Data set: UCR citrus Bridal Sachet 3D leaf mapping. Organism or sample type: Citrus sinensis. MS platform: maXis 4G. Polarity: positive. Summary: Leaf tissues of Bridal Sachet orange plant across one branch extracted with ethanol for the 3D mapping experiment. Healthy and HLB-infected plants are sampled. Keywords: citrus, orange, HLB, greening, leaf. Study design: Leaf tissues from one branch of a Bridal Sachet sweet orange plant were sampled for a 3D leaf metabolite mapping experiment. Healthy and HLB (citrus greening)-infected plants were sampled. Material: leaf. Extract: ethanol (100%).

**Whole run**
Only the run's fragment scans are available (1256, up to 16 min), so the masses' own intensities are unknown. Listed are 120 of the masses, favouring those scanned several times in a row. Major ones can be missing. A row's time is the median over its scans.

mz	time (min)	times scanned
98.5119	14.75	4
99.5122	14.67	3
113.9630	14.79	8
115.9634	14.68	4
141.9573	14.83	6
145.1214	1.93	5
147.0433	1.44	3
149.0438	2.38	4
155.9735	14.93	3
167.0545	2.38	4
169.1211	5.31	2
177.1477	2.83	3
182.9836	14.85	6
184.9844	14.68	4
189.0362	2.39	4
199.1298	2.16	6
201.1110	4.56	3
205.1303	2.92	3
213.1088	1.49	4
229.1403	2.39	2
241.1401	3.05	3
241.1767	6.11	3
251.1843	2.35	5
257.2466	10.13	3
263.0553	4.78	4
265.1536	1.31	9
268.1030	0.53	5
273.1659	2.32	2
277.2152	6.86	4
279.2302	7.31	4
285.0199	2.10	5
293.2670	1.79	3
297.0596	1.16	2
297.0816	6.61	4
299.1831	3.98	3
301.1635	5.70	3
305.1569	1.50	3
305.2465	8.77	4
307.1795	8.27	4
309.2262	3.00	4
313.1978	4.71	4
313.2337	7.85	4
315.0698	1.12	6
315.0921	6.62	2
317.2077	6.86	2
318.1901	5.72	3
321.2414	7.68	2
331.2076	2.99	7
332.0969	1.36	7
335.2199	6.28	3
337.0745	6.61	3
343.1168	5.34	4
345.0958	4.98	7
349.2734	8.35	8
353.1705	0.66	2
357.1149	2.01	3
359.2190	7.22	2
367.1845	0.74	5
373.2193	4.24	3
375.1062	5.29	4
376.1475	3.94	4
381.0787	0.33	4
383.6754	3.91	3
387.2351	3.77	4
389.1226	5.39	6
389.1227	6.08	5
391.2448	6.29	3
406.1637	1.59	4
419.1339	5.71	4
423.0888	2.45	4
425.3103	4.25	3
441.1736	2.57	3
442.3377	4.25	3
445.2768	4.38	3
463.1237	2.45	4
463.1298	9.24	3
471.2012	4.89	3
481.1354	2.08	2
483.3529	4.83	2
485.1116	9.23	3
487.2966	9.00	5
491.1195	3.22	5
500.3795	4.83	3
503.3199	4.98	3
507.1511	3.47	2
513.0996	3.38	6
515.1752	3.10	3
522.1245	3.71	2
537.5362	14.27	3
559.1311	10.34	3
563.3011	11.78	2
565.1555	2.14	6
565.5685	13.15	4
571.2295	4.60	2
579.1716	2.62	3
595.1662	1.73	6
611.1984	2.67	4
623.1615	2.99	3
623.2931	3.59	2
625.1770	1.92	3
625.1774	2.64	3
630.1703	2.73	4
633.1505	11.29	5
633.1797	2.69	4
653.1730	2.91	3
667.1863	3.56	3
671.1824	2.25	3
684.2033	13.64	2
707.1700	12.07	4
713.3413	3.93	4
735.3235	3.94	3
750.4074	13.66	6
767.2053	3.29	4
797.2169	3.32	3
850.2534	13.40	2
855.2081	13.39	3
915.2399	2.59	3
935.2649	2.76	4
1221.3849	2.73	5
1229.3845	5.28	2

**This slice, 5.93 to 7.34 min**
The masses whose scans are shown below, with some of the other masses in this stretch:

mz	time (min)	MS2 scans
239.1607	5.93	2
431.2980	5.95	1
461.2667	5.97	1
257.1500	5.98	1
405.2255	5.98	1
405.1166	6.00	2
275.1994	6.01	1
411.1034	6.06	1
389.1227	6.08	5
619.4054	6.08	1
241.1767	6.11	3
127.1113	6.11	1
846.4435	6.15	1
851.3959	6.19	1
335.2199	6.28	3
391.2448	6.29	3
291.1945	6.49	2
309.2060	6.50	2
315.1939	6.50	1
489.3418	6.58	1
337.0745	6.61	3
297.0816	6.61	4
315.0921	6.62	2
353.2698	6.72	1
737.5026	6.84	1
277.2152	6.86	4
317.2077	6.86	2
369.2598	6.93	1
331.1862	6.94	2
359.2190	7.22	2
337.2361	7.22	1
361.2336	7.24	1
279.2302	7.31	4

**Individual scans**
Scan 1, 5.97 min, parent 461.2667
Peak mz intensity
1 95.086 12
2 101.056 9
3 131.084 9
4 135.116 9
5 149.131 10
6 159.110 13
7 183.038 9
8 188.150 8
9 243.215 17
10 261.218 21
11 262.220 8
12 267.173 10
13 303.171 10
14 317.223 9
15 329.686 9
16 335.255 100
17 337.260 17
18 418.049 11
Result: Best ion formula, uncertain: C23H42O7P+. Estimated probability 0.63. Likely class: Glycerophospholipids.
Peak assignments: 95.086 C7H11+; 131.084 C10H11+; 135.116 C10H15+; 149.131 C11H17+; 261.218 C18H29O+; 267.173 C12H28O4P+; 303.171 C15H28O4P+; 317.223 C17H34O3P+; 335.255 C21H35O3+
Possible structures for C23H41O7P [M+H]+ (probability): CCC=CCC=CCC=CCCCCCCCC(=O)OCC(O)COP(=O)(O)OCC 0.21; CCCCCC=CCC=CCC=CCCCCC(=O)OCC(O)COP(=O)(O)OCC 0.09; something else 0.70

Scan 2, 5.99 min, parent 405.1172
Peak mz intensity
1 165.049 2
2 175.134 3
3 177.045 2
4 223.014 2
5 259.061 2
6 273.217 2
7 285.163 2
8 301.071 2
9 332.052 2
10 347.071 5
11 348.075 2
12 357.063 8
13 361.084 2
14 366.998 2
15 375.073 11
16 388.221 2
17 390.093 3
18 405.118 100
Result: Ion C20H21O9+, likely [M+H]+ of C20H20O9; structure open.

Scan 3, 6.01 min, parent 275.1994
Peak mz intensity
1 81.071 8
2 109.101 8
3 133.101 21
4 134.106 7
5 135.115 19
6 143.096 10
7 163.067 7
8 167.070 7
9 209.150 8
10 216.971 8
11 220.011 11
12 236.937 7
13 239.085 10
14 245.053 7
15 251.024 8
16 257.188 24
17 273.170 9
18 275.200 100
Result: Best ion formula, uncertain: C18H27O2+.

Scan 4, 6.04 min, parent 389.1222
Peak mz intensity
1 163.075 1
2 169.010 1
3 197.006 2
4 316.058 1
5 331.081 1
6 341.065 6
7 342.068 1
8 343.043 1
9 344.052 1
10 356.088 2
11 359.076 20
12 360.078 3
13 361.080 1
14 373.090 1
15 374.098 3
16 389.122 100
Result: [M+H]+ of 5-Demethylnobiletin (C20H20O8); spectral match. COc1ccc(-c2cc(=O)c3c(O)c(OC)c(OC)c(OC)c3o2)cc1OC.
Peak assignments: 163.075 C10H11O2+; 197.006 C8H5O6+; 331.081 C17H15O7+; 341.065 C18H13O7+; 359.076 C18H15O8+; 373.090 C19H17O8+; 389.122 precursor

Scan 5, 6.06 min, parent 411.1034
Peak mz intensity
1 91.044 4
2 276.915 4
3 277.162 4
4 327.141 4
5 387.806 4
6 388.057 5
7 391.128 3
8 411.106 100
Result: Elutes with scan 4, and the two masses fit one molecule, C20H20O8, as [M+H]+ there and [M+Na]+ here. That would make the ion C20H20NaO8+.

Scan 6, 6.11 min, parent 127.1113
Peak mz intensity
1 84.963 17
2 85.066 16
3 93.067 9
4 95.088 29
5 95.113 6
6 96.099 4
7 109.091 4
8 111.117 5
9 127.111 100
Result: Best ion formula, uncertain: C8H15O+.

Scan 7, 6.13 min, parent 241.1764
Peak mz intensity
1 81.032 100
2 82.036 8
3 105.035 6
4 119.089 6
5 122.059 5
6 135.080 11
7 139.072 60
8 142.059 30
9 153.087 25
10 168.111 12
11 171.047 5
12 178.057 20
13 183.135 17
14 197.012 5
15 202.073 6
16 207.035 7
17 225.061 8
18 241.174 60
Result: Unknown.

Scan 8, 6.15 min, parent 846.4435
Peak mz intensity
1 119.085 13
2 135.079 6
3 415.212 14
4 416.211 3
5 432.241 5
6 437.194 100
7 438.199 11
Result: Best ion formula, uncertain: C48H64NO12+. This ion alone may not settle the call. Estimated probability 0.77.
Peak assignments: 119.085 C9H11+; 135.079 C9H11O+; 415.212 C24H31O6+; 432.241 C17H38NO11+; 437.194 C26H29O6+

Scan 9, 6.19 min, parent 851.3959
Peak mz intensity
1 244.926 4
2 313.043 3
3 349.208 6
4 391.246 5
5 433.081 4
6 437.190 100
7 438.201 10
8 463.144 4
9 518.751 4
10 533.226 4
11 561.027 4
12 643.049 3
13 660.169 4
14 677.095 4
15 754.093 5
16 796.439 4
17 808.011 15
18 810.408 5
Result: Best ion formula, uncertain: C48H60NaO12+. A better scan would help confirm this. Estimated probability 0.77.

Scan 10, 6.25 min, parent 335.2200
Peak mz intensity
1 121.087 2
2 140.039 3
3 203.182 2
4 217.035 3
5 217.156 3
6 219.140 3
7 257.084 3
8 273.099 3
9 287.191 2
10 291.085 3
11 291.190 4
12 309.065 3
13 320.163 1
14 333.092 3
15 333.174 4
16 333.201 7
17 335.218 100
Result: Best ion formula, uncertain: C18H32NaO4+. A better scan would help confirm this.

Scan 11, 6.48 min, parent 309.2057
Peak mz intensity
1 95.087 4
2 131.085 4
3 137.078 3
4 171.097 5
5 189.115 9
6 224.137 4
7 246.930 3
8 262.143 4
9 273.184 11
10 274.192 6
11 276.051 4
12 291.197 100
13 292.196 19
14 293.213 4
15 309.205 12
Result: Ion C18H29O4+, likely [M+H]+ of C18H28O4; structure open. Estimated probability 0.79.
Peak assignments: 131.085 C10H11+; 273.184 C18H25O2+; 291.197 C18H27O3+; 309.205 precursor

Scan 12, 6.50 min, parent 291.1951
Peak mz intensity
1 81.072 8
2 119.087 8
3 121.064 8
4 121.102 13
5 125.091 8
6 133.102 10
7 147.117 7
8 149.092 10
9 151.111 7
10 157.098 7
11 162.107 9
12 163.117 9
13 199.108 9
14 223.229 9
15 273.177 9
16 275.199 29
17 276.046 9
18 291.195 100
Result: Composition C18H27O3+; not identified further.

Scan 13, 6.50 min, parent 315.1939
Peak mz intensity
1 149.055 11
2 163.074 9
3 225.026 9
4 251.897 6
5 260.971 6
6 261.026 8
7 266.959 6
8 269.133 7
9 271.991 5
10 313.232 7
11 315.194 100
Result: Composition C18H28NaO3+; not identified further. This ion alone may not settle the call.

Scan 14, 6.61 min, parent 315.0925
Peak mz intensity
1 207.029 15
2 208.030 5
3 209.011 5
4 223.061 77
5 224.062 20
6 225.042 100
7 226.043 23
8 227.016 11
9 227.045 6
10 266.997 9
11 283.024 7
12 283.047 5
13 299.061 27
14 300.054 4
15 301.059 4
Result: Reads as siloxane background ion. Estimated probability 0.95.

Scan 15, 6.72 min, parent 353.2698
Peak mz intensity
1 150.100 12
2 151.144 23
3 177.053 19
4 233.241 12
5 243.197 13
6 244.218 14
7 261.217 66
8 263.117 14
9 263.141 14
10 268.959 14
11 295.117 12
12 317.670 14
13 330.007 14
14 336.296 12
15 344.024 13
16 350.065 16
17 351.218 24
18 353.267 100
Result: Best ion formula, uncertain: C21H37O4+. A better scan would help confirm this. Some main peaks are unassigned, so the spectrum may be mixed.

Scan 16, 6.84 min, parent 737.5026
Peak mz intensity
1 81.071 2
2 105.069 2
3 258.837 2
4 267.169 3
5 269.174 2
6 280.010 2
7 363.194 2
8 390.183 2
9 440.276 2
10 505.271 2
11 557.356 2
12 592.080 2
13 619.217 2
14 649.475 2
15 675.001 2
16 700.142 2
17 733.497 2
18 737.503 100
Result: Best ion formula, uncertain: C36H74NaO13+. This ion alone may not settle the call.

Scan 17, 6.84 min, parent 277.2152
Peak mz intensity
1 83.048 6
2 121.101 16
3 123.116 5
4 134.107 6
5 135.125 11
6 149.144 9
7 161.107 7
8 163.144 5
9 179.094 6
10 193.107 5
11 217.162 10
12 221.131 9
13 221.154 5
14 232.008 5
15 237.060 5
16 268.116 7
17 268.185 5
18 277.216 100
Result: Composition C18H29O2+; not identified further. A better scan would help confirm this.

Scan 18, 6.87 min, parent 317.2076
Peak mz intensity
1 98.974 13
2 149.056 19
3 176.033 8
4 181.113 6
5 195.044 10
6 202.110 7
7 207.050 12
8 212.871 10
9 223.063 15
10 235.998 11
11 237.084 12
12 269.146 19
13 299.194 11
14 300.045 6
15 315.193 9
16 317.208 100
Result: Best ion formula, uncertain: C20H29O3+. A better scan would help confirm this. Some main peaks are unassigned, so the spectrum may be mixed.

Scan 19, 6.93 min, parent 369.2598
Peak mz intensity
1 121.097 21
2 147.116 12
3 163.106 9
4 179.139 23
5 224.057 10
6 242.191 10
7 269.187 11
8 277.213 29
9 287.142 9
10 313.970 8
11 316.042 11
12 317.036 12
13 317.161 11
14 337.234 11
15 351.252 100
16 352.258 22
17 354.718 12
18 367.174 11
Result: Mass differences fit CH4O to 337.234. Formula candidates: C19H38NaO5+, score 0.13.

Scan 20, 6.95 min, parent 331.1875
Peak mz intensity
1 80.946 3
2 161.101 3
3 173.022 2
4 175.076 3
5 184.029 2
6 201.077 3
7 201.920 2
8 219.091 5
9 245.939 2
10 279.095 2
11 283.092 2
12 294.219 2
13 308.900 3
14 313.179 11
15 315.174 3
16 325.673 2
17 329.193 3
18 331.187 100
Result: Best ion formula, uncertain: C20H27O4+. A better scan would help confirm this.

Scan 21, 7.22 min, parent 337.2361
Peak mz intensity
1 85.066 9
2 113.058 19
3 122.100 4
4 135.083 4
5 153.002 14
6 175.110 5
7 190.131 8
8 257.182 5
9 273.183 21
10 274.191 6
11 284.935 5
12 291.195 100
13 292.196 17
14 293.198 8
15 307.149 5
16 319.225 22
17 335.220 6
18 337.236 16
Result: Ion C20H33O4+, likely [M+H]+ of C20H32O4; structure open. Estimated probability 0.70.
Peak assignments: 85.066 C5H9O+; 113.058 C6H9O2+; 175.110 C12H15O+; 273.183 C18H25O2+; 291.195 C18H27O3+; 319.225 C20H31O3+; 337.236 precursor

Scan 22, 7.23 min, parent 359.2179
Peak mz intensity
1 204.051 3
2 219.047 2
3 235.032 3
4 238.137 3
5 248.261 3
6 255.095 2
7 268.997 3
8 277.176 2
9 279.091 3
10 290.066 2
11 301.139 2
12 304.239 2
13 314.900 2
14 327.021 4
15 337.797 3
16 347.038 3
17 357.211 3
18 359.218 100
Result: Appears at about the same time as scan 21, and together they fit one molecule, C20H32O4, as [M+H]+ there and [M+Na]+ here. Without that clue: Best ion formula, uncertain: C22H31O4+. A better scan would help confirm this.

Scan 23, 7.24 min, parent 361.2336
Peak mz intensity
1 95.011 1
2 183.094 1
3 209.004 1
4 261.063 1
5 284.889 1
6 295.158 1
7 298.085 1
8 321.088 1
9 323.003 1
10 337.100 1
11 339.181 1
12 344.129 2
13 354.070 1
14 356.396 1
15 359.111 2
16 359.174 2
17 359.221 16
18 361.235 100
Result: Best ion formula, uncertain: C20H34NaO4+. A better scan would help confirm this.

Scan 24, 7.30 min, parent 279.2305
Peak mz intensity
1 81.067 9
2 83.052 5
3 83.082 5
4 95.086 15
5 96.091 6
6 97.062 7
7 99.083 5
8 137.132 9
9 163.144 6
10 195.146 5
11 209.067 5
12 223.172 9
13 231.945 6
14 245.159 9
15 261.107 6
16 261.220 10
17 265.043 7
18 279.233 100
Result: Best ion formula, uncertain: C18H31O2+.

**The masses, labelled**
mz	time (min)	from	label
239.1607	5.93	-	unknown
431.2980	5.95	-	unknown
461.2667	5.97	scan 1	tentatively C23H42O7P+
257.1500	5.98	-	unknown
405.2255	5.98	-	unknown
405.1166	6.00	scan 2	probably C20H20O9 [M+H]+
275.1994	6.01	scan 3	tentatively C18H27O2+
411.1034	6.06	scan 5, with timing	probably [M+Na]+ of the molecule that gives 389.1227 (putatively 5-Demethylnobiletin)
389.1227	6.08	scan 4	putatively 5-Demethylnobiletin, C20H20O8 [M+H]+
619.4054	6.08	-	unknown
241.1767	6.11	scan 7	unknown
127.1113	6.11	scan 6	tentatively C8H15O+
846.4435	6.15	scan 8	tentatively C48H64NO12+
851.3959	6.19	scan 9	tentatively C48H60NaO12+
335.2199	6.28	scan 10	tentatively C18H32NaO4+
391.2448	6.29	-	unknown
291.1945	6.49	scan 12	probably C18H27O3+
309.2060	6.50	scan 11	probably C18H28O4 [M+H]+
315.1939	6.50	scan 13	probably C18H28NaO3+
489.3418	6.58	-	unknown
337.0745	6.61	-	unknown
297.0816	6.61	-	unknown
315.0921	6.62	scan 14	probably a siloxane background ion
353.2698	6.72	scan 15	tentatively C21H37O4+ (the spectrum may be mixed)
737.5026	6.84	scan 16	tentatively C36H74NaO13+
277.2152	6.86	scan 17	probably C18H29O2+
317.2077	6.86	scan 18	tentatively C20H29O3+ (the spectrum may be mixed)
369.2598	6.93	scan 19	unknown
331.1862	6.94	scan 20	tentatively C20H27O4+
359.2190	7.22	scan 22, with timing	tentatively C22H31O4+, though it may just be [M+Na]+ of the molecule that gives 337.2361 (C20H32O4)
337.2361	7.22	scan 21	probably C20H32O4 [M+H]+
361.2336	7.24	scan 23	tentatively C20H34NaO4+
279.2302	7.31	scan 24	tentatively C18H31O2+

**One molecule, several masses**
- At 6.08 min, 2 masses probably come from one molecule, putatively 5-Demethylnobiletin (C20H20O8): 389.1227 [M+H]+ and 411.1034 [M+Na]+.